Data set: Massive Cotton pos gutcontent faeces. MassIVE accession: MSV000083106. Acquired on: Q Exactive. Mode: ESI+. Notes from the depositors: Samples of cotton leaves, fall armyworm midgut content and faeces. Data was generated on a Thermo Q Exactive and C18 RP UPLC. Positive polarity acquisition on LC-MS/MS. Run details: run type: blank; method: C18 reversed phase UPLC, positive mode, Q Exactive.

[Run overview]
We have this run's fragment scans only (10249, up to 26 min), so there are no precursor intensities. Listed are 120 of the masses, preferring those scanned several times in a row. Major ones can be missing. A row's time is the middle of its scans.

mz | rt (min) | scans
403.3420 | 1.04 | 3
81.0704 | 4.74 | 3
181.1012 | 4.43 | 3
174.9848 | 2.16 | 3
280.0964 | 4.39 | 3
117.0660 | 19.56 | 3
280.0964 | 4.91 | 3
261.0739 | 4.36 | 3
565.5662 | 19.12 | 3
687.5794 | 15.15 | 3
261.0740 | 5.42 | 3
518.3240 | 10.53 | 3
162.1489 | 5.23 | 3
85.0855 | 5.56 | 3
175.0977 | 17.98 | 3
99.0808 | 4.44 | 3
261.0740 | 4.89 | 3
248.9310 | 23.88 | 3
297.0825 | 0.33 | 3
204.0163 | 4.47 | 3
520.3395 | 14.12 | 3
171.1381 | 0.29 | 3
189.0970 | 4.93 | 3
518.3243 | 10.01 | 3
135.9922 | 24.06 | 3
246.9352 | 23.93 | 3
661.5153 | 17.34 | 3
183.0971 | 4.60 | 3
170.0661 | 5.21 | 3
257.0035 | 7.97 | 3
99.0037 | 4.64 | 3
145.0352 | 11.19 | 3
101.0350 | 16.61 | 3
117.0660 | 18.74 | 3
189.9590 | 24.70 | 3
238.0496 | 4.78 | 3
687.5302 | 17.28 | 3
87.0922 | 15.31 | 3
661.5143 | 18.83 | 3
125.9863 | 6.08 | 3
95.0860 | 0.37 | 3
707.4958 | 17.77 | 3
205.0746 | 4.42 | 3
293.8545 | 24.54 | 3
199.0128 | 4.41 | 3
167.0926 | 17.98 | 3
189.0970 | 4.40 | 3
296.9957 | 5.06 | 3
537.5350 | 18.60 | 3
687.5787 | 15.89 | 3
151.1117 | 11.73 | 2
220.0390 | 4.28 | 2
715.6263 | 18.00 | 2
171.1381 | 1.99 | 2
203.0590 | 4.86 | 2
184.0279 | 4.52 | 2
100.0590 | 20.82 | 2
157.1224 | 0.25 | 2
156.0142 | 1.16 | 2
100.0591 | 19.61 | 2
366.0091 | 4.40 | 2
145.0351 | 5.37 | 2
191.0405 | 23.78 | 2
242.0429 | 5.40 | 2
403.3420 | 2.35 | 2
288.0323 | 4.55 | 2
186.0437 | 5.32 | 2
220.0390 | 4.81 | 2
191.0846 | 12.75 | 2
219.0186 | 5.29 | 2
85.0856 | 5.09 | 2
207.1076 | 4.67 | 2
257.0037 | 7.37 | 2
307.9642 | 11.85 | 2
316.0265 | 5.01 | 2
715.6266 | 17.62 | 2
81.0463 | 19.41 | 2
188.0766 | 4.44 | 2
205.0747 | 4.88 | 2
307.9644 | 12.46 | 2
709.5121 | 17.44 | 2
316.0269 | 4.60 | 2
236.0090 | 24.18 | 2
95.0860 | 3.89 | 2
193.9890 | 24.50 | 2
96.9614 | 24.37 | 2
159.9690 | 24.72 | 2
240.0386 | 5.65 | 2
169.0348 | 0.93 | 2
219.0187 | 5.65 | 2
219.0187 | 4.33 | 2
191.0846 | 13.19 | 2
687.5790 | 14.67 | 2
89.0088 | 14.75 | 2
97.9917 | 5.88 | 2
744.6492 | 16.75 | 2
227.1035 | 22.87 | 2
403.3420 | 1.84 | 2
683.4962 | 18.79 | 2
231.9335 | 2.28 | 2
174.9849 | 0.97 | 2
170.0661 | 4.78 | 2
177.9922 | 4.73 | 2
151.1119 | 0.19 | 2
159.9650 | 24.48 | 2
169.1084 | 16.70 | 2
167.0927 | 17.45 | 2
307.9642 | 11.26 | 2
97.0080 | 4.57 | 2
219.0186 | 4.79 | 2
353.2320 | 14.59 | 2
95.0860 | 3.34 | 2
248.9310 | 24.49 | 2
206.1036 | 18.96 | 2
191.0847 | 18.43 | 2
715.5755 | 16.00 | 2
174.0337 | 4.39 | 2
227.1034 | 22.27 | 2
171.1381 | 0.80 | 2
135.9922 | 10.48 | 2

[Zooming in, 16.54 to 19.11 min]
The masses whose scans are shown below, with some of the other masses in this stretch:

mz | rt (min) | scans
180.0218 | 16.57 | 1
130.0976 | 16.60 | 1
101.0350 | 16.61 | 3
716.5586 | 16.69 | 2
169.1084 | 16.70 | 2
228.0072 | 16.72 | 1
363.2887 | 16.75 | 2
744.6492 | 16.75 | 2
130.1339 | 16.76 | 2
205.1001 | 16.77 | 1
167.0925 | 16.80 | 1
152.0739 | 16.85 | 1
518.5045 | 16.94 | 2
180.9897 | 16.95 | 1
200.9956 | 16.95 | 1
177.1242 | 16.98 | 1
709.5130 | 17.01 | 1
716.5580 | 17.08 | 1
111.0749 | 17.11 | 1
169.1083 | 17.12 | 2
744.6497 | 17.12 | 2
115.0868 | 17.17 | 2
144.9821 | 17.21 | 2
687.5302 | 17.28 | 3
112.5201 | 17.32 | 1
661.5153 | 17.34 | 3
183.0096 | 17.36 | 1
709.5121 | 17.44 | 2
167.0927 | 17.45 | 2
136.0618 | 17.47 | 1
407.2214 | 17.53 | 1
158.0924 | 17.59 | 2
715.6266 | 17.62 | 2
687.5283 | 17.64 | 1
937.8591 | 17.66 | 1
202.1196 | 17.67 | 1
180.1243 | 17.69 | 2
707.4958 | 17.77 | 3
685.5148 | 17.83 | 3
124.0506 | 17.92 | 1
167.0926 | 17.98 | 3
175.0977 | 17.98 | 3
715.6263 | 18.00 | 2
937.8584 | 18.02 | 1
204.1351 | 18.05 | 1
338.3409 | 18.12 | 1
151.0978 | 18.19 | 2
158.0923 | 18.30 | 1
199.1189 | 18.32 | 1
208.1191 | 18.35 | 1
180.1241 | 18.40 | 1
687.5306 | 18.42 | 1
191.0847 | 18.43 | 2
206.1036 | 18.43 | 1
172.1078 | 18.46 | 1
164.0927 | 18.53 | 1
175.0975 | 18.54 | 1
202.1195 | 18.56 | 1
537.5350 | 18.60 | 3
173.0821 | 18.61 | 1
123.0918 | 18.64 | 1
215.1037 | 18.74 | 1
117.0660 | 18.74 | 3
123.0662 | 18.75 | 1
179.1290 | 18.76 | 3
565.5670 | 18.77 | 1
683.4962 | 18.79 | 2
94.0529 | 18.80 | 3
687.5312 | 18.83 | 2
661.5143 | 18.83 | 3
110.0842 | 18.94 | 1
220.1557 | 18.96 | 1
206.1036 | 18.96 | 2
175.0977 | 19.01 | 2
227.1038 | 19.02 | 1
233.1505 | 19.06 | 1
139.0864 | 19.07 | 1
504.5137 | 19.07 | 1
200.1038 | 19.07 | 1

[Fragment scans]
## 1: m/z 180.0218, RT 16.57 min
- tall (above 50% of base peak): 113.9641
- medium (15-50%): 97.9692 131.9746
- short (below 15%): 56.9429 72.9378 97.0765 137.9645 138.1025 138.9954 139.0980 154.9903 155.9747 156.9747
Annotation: Likely inorganic or metal-containing ion. Estimated probability 0.80.

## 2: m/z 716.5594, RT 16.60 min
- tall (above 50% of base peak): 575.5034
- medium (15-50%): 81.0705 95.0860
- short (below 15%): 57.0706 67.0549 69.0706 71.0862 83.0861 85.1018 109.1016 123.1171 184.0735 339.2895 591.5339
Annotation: Candidate ion formulas, none certain: C40H79NO7P+ 0.84. The first would be C40H78NO7P as [M+H]+. If C40H79NO7P+: assigned ions: 575.5034 C37H67O4+, 339.2895 C21H39O3+, 184.0735 C5H15NO4P+, 123.1171 C9H15+, 109.1016 C8H13+, 95.0860 C7H11+, 85.1018 C6H13+, 83.0861 C6H11+, 81.0705 C6H9+, 71.0862 C5H11+, 69.0706 C5H9+, 67.0549 C5H7+, 57.0706 C4H9+.

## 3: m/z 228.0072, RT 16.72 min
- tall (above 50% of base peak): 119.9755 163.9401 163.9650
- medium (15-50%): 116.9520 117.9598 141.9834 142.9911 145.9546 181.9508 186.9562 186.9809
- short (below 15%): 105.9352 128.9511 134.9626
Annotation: Likely inorganic or metal-containing ion. Estimated probability 0.80.

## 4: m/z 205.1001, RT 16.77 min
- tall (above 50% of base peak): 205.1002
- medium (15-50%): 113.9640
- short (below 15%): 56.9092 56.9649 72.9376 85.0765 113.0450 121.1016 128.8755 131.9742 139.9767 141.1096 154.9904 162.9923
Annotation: Small ions: 85.0765 C4H9N2+.

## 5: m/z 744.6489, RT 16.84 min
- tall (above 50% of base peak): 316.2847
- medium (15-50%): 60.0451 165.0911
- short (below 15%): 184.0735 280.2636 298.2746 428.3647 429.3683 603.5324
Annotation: Candidate ion formulas, none certain: C47H86NO5+ 0.73. If C47H86NO5+: assigned product ions: 316.2847 C18H38NO3+, 298.2746 C18H36NO2+, 280.2636 C18H34NO+, 165.0911 C10H13O2+.

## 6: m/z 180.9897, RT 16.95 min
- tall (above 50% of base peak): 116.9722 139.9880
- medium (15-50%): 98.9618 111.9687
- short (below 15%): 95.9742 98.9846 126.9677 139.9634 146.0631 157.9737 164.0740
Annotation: Likely inorganic or metal-containing ion. Estimated probability 0.80.

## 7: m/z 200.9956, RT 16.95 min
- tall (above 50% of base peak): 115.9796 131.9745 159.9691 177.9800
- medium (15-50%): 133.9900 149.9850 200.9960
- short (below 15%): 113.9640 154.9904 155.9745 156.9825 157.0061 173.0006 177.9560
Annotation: Likely inorganic or metal-containing ion. Estimated probability 0.80.

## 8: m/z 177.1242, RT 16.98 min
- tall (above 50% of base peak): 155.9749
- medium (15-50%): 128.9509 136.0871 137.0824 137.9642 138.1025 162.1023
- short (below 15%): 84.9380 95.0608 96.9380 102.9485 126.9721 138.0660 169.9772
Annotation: Small ions: 138.1025 C7H12N3+.

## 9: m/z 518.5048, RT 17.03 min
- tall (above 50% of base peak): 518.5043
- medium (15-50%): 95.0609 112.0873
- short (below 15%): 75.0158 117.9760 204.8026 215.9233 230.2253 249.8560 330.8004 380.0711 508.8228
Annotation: Tentatively CCCCCCCCCCCCCCCCCCCCCCCCCCCC(=O)NCCc1c[nH]cn1 or a related isomer (C33H63N3O, [M+H]+). Estimated probability 0.54. Class: Fatty Acyls. This scan alone may not settle the call.
Peak assignments:
- m/z 518.5043 C33H64N3O+ (precursor)
- m/z 112.0873 C5H10N3+
- m/z 95.0609 C5H7N2+

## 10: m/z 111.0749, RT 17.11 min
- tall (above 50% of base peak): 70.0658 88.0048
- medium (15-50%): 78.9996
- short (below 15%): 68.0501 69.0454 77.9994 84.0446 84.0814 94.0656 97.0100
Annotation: Unknown.

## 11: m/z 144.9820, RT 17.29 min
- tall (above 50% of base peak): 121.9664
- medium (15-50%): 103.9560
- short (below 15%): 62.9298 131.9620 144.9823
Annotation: Likely inorganic or metal-containing ion. Estimated probability 0.80.

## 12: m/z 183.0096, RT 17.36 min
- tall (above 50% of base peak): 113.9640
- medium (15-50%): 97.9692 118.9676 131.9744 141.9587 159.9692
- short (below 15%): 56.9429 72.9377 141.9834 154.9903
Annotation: Likely inorganic or metal-containing ion. Estimated probability 0.80.

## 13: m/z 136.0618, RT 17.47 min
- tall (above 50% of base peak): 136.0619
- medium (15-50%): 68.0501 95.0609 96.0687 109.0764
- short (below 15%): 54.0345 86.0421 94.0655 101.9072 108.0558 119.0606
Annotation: Composition C5H6N5+; not identified further.

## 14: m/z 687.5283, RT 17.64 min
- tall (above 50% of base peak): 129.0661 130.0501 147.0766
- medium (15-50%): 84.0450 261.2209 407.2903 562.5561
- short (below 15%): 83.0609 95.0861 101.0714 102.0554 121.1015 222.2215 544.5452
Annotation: Tentatively CCCCCC=CCC=CCCCCCCCC(=O)OC(C)CCCC=CCC=CCCCCCCCC(=O)NC(CCC(N)=O)C(=O)O or a related isomer (C41H70N2O6, [M+H]+). Estimated probability 0.52. Class: Carboxylic acids and derivatives.
Peak assignments:
- m/z 407.2903 C23H39N2O4+
- m/z 222.2215 C15H28N+
- m/z 147.0766 C5H11N2O3+
- m/z 130.0501 C5H8NO3+
- m/z 129.0661 C5H9N2O2+
- m/z 121.1015 C9H13+
- m/z 102.0554 C4H8NO2+
- m/z 101.0714 C4H9N2O+
- m/z 95.0861 C7H11+
- m/z 84.0450 C4H6NO+
- m/z 83.0609 C4H7N2+
Candidates for C41H70N2O6 [M+H]+, with the chance of each:
- CCCCCC=CCC=CCCCCCCCC(=O)OC(C)CCCC=CCC=CCCCCCCCC(=O)NC(CCC(N)=O)C(=O)O 42%
- CCCCCC=CCC=CCCCCCCCC(=O)OC(C=CCC=CCCCCC)CCCCCCC(=O)NC(CCC(N)=O)C(=O)O (in silico) 4%
- not listed 54%

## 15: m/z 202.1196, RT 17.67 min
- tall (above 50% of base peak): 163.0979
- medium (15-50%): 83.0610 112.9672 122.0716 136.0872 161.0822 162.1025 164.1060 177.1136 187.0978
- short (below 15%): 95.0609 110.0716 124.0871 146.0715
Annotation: Small ions: 162.1025 C9H12N3+, 146.0715 C8H8N3+, 136.0872 C7H10N3+, 124.0871 C6H10N3+, 110.0716 C5H8N3+, 95.0609 C5H7N2+, 83.0610 C4H7N2+.

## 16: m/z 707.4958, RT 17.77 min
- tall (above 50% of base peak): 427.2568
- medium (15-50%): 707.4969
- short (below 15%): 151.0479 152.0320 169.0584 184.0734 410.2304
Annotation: Ion C41H68N2NaO6+, likely [M+Na]+ of C41H68N2O6; structure open. Estimated probability 0.84. Class: Carboxylic acids and derivatives.
Peak assignments:
- m/z 707.4969 C41H68N2NaO6+ (precursor)
- m/z 427.2568 C23H36N2NaO4+
- m/z 410.2304 C23H33NNaO4+
- m/z 169.0584 C5H10N2NaO3+
- m/z 152.0320 C5H7NNaO3+
- m/z 151.0479 C5H8N2NaO2+
Candidates for C41H68N2O6 [M+Na]+, with the chance of each:
- CCCCCC=CCC=CCCCCCCCC(=O)OC(C)C=CCC=CCC=CCCCCCCCC(=O)NC(CCC(N)=O)C(=O)O 16%
- CCC=CCC=CCC=CC(CCCCCCC(=O)NC(CCC(N)=O)C(=O)O)OC(=O)CCCCCCCC=CCC=CCCCCC (in silico) 9%
- not listed 75%

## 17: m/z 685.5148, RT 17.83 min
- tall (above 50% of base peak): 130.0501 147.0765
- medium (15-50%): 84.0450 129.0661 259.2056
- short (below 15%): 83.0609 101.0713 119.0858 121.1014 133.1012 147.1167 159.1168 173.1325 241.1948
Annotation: Ion C41H69N2O6+, likely [M+H]+ of C41H68N2O6; structure open. Estimated probability 0.87.
Peak assignments:
- m/z 259.2056 C18H27O+
- m/z 241.1948 C18H25+
- m/z 173.1325 C13H17+
- m/z 159.1168 C12H15+
- m/z 147.1167 C11H15+
- m/z 147.0765 C5H11N2O3+
- m/z 133.1012 C10H13+
- m/z 130.0501 C5H8NO3+
- m/z 129.0661 C5H9N2O2+
- m/z 121.1014 C9H13+
- m/z 119.0858 C9H11+
- m/z 101.0713 C4H9N2O+
- m/z 84.0450 C4H6NO+
- m/z 83.0609 C4H7N2+
Candidates for C41H68N2O6 [M+H]+, with the chance of each:
- CCCCCC=CCC=CCCCCCCCC(=O)OC(C)C=CCC=CCC=CCCCCCCCC(=O)NC(CCC(N)=O)C(=O)O 43%
- not listed 57%

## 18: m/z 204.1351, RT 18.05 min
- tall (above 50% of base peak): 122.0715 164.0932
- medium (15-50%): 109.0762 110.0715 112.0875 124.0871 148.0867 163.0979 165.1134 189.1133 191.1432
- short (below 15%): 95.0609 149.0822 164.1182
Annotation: Small ions: 164.1182 C9H14N3+, 148.0867 C8H10N3+, 112.0875 C5H10N3+.

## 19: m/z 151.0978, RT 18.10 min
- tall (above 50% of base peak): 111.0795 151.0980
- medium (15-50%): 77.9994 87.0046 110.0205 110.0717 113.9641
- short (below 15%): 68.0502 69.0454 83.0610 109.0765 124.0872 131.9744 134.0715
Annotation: Composition C7H11N4+; not identified further.

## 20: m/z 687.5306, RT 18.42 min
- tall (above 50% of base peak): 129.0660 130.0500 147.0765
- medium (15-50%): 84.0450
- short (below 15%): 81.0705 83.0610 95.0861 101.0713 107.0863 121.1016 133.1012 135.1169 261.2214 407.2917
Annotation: Tentatively CCCCCC=CCC=CCCCCCCCC(=O)OC(C)CCCC=CCC=CCCCCCCCC(=O)NC(CCC(N)=O)C(=O)O or a related isomer (C41H70N2O6, [M+H]+). Estimated probability 0.52. Class: Carboxylic acids and derivatives.
Peak assignments:
- m/z 407.2917 C23H39N2O4+
- m/z 261.2214 C18H29O+
- m/z 147.0765 C5H11N2O3+
- m/z 135.1169 C10H15+
- m/z 133.1012 C10H13+
- m/z 130.0500 C5H8NO3+
- m/z 129.0660 C5H9N2O2+
- m/z 121.1016 C9H13+
- m/z 107.0863 C8H11+
- m/z 101.0713 C4H9N2O+
- m/z 95.0861 C7H11+
- m/z 84.0450 C4H6NO+
- m/z 83.0610 C4H7N2+
- m/z 81.0705 C6H9+
Candidates for C41H70N2O6 [M+H]+, with the chance of each:
- CCCCCC=CCC=CCCCCCCCC(=O)OC(C)CCCC=CCC=CCCCCCCCC(=O)NC(CCC(N)=O)C(=O)O 42%
- CCCCCC=CCC=CCCCCCCCC(=O)OC(C=CCC=CCCCCC)CCCCCCC(=O)NC(CCC(N)=O)C(=O)O (in silico) 4%
- not listed 54%

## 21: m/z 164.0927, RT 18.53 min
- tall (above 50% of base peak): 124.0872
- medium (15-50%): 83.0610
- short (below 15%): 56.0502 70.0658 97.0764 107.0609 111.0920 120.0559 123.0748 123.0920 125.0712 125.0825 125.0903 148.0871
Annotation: Ion formula probably C7H10N5+. May be an in-source fragment. Estimated probability 0.72.
Peak assignments:
- m/z 124.0872 C6H10N3+
- m/z 120.0559 C6H6N3+
- m/z 107.0609 C6H7N2+
- m/z 97.0764 C5H9N2+
- m/z 83.0610 C4H7N2+
- m/z 70.0658 C4H8N+

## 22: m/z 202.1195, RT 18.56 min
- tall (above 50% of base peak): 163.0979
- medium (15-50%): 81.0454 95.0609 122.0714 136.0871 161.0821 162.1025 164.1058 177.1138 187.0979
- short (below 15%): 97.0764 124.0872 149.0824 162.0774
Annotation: Small ions: 162.1025 C9H12N3+, 136.0871 C7H10N3+, 124.0872 C6H10N3+, 97.0764 C5H9N2+, 95.0609 C5H7N2+, 81.0454 C4H5N2+.

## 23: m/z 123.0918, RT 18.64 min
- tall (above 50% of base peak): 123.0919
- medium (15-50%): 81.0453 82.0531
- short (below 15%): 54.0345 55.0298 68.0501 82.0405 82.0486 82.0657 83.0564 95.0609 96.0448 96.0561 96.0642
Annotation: Ion C7H11N2+, likely [M+H]+ of C7H10N2; structure open. Estimated probability 0.78.
Peak assignments:
- m/z 123.0919 C7H11N2+ (precursor)
- m/z 95.0609 C5H7N2+
- m/z 82.0657 C5H8N+
- m/z 81.0453 C4H5N2+
- m/z 68.0501 C4H6N+
- m/z 55.0298 C2H3N2+
- m/z 54.0345 C3H4N+

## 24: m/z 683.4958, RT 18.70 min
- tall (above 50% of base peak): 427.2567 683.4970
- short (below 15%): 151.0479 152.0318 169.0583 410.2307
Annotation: Ion C39H68N2NaO6+, likely [M+Na]+ of C39H68N2O6; structure open. This ion alone may not settle the call. Estimated probability 0.84.
Peak assignments:
- m/z 683.4970 C39H68N2NaO6+ (precursor)
- m/z 427.2567 C23H36N2NaO4+
- m/z 410.2307 C23H33NNaO4+
- m/z 169.0583 C5H10N2NaO3+
- m/z 152.0318 C5H7NNaO3+
- m/z 151.0479 C5H8N2NaO2+

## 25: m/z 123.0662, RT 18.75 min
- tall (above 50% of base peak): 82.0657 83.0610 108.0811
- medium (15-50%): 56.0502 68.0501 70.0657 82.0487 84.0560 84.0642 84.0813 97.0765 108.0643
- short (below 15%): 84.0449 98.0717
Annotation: Composition C5H7N4+; not identified further. May be an in-source fragment. Much of the strong signal is not assigned to this ion.

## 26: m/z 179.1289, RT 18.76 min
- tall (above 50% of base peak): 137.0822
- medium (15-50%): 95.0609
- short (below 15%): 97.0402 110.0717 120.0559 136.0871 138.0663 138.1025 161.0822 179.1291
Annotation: Ion C9H15N4+, likely [M+H]+ of C9H14N4; structure open. Estimated probability 0.72.
Peak assignments:
- m/z 179.1291 C9H15N4+ (precursor)
- m/z 137.0822 C6H9N4+
- m/z 95.0609 C5H7N2+

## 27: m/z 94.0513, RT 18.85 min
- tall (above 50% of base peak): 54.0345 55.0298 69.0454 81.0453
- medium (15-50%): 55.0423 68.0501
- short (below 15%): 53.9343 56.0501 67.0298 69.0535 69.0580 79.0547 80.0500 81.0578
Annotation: Small ions: 81.0453 C4H5N2+, 80.0500 C5H6N+, 67.0298 C3H3N2+, 56.0501 C3H6N+, 55.0298 C2H3N2+, 54.0345 C3H4N+.

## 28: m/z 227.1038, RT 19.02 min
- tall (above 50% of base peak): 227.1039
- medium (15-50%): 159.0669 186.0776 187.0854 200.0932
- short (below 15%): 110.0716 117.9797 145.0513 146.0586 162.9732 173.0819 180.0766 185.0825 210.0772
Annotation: Candidate ion formulas, none certain: C11H11N6+ 0.74. The first would be C11H10N6 as [M+H]+. If C11H11N6+: assigned ions: 210.0772 C11H8N5+, 200.0932 C10H10N5+, 186.0776 C9H8N5+, 185.0825 C10H9N4+, 173.0819 C9H9N4+, 159.0669 C8H7N4+, 145.0513 C7H5N4+, 110.0716 C5H8N3+. Precursor loses NH3 to 210.0772, HCN to 200.0932.

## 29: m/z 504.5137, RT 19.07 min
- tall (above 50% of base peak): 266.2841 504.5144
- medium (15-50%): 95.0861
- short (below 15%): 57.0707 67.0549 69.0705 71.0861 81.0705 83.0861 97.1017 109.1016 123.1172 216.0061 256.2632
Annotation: Tentatively N-[(9Z,12Z)-octadeca-9,12-dienyl]hexadecanamide, CCCCCC=CCC=CCCCCCCCCNC(=O)CCCCCCCCCCCCCCC or a related isomer (C34H65NO, [M+H]+). Estimated probability 0.54.
Peak assignments:
- m/z 504.5144 C34H66NO+ (precursor)
- m/z 266.2841 C18H36N+
- m/z 123.1172 C9H15+
- m/z 109.1016 C8H13+
- m/z 97.1017 C7H13+
- m/z 95.0861 C7H11+
- m/z 83.0861 C6H11+
- m/z 81.0705 C6H9+
- m/z 71.0861 C5H11+
- m/z 69.0705 C5H9+
- m/z 67.0549 C5H7+
- m/z 57.0707 C4H9+

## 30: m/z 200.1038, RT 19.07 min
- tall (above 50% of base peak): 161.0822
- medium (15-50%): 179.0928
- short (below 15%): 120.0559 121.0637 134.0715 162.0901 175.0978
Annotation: Small ions: 134.0715 C7H8N3+.

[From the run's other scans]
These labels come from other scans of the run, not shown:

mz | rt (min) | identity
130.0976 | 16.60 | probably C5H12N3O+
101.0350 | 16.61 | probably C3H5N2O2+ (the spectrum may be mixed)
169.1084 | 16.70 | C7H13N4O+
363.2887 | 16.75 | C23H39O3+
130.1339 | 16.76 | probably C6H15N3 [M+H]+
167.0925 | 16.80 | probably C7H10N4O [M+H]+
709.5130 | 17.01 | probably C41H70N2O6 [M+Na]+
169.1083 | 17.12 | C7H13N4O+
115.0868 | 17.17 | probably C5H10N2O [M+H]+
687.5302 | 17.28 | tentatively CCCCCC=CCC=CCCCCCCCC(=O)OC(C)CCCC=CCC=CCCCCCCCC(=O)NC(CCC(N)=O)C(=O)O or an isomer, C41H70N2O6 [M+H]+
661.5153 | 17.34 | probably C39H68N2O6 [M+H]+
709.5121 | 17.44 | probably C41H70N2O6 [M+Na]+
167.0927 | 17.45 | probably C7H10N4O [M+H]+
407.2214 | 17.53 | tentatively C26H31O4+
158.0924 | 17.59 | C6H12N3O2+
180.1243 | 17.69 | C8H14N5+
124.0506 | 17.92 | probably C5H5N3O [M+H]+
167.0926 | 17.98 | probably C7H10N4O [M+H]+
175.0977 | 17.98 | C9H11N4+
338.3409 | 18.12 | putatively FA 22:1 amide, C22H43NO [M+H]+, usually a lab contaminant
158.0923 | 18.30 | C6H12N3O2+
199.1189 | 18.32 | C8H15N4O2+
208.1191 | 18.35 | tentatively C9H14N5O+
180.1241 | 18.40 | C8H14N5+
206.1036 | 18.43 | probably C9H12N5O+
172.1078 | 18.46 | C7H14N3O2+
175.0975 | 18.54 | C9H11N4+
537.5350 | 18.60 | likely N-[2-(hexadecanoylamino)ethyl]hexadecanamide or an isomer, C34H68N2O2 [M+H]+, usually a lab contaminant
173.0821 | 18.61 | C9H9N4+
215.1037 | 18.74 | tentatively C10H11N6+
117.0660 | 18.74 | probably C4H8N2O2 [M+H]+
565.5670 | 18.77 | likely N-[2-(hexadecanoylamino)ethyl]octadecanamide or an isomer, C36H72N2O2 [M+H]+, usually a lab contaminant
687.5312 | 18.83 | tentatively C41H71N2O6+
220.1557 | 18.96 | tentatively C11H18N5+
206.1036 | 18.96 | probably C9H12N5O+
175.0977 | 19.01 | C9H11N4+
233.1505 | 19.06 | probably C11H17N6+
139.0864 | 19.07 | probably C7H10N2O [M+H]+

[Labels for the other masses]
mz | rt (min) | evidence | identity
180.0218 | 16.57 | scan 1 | probably an inorganic or metal-containing ion
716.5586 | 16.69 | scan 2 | not assigned
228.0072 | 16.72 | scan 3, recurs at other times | probably an inorganic or metal-containing ion (perhaps background, or a peak's tail)
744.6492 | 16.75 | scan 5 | not assigned
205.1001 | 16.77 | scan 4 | not assigned
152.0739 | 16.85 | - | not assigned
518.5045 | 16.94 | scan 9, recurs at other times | tentatively CCCCCCCCCCCCCCCCCCCCCCCCCCCC(=O)NCCc1c[nH]cn1 or an isomer, C33H63N3O [M+H]+ (perhaps background, or a peak's tail)
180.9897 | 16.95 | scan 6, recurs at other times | probably an inorganic or metal-containing ion (perhaps background, or a peak's tail)
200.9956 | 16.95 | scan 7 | probably an inorganic or metal-containing ion
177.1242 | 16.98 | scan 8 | not assigned
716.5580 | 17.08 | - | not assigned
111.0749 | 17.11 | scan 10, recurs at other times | not assigned (perhaps background, or a peak's tail)
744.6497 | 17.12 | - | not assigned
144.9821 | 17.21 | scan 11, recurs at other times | probably an inorganic or metal-containing ion (perhaps background, or a peak's tail)
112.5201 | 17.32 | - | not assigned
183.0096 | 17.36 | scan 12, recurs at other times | probably an inorganic or metal-containing ion (perhaps background, or a peak's tail)
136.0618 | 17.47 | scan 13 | probably C5H6N5+
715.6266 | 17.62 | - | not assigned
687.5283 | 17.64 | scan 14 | tentatively CCCCCC=CCC=CCCCCCCCC(=O)OC(C)CCCC=CCC=CCCCCCCCC(=O)NC(CCC(N)=O)C(=O)O or an isomer, C41H70N2O6 [M+H]+
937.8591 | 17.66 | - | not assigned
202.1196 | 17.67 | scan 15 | not assigned
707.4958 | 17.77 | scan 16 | probably C41H68N2O6 [M+Na]+
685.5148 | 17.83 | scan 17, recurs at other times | probably C41H68N2O6 [M+H]+ (perhaps background, or a peak's tail)
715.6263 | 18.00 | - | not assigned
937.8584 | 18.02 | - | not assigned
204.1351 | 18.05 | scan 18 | not assigned
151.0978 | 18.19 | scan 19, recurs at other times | probably C7H11N4+ (perhaps background, or a peak's tail)
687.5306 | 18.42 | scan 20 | tentatively CCCCCC=CCC=CCCCCCCCC(=O)OC(C)CCCC=CCC=CCCCCCCCC(=O)NC(CCC(N)=O)C(=O)O or an isomer, C41H70N2O6 [M+H]+
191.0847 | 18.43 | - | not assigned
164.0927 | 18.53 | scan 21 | tentatively C7H10N5+
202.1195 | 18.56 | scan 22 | not assigned
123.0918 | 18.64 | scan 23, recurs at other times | probably C7H10N2 [M+H]+ (perhaps background, or a peak's tail)
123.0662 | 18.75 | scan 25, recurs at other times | probably C5H7N4+ (the spectrum may be mixed) (perhaps background, or a peak's tail)
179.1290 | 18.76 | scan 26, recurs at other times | probably C9H14N4 [M+H]+ (perhaps background, or a peak's tail)
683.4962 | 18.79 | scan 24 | probably C39H68N2O6 [M+Na]+
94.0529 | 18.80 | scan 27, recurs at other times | not assigned (perhaps background, or a peak's tail)
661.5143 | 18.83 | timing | probably [M+H]+ of the molecule that gives 683.4962 (C39H68N2O6)
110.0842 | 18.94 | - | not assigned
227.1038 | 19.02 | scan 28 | not assigned
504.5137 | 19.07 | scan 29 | tentatively N-[(9Z,12Z)-octadeca-9,12-dienyl]hexadecanamide or an isomer, C34H65NO [M+H]+
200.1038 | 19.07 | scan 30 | not assigned

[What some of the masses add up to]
- At 18.79 min, 2 masses probably come from one molecule, C39H68N2O6: 683.4962 [M+Na]+ and 661.5143 [M+H]+.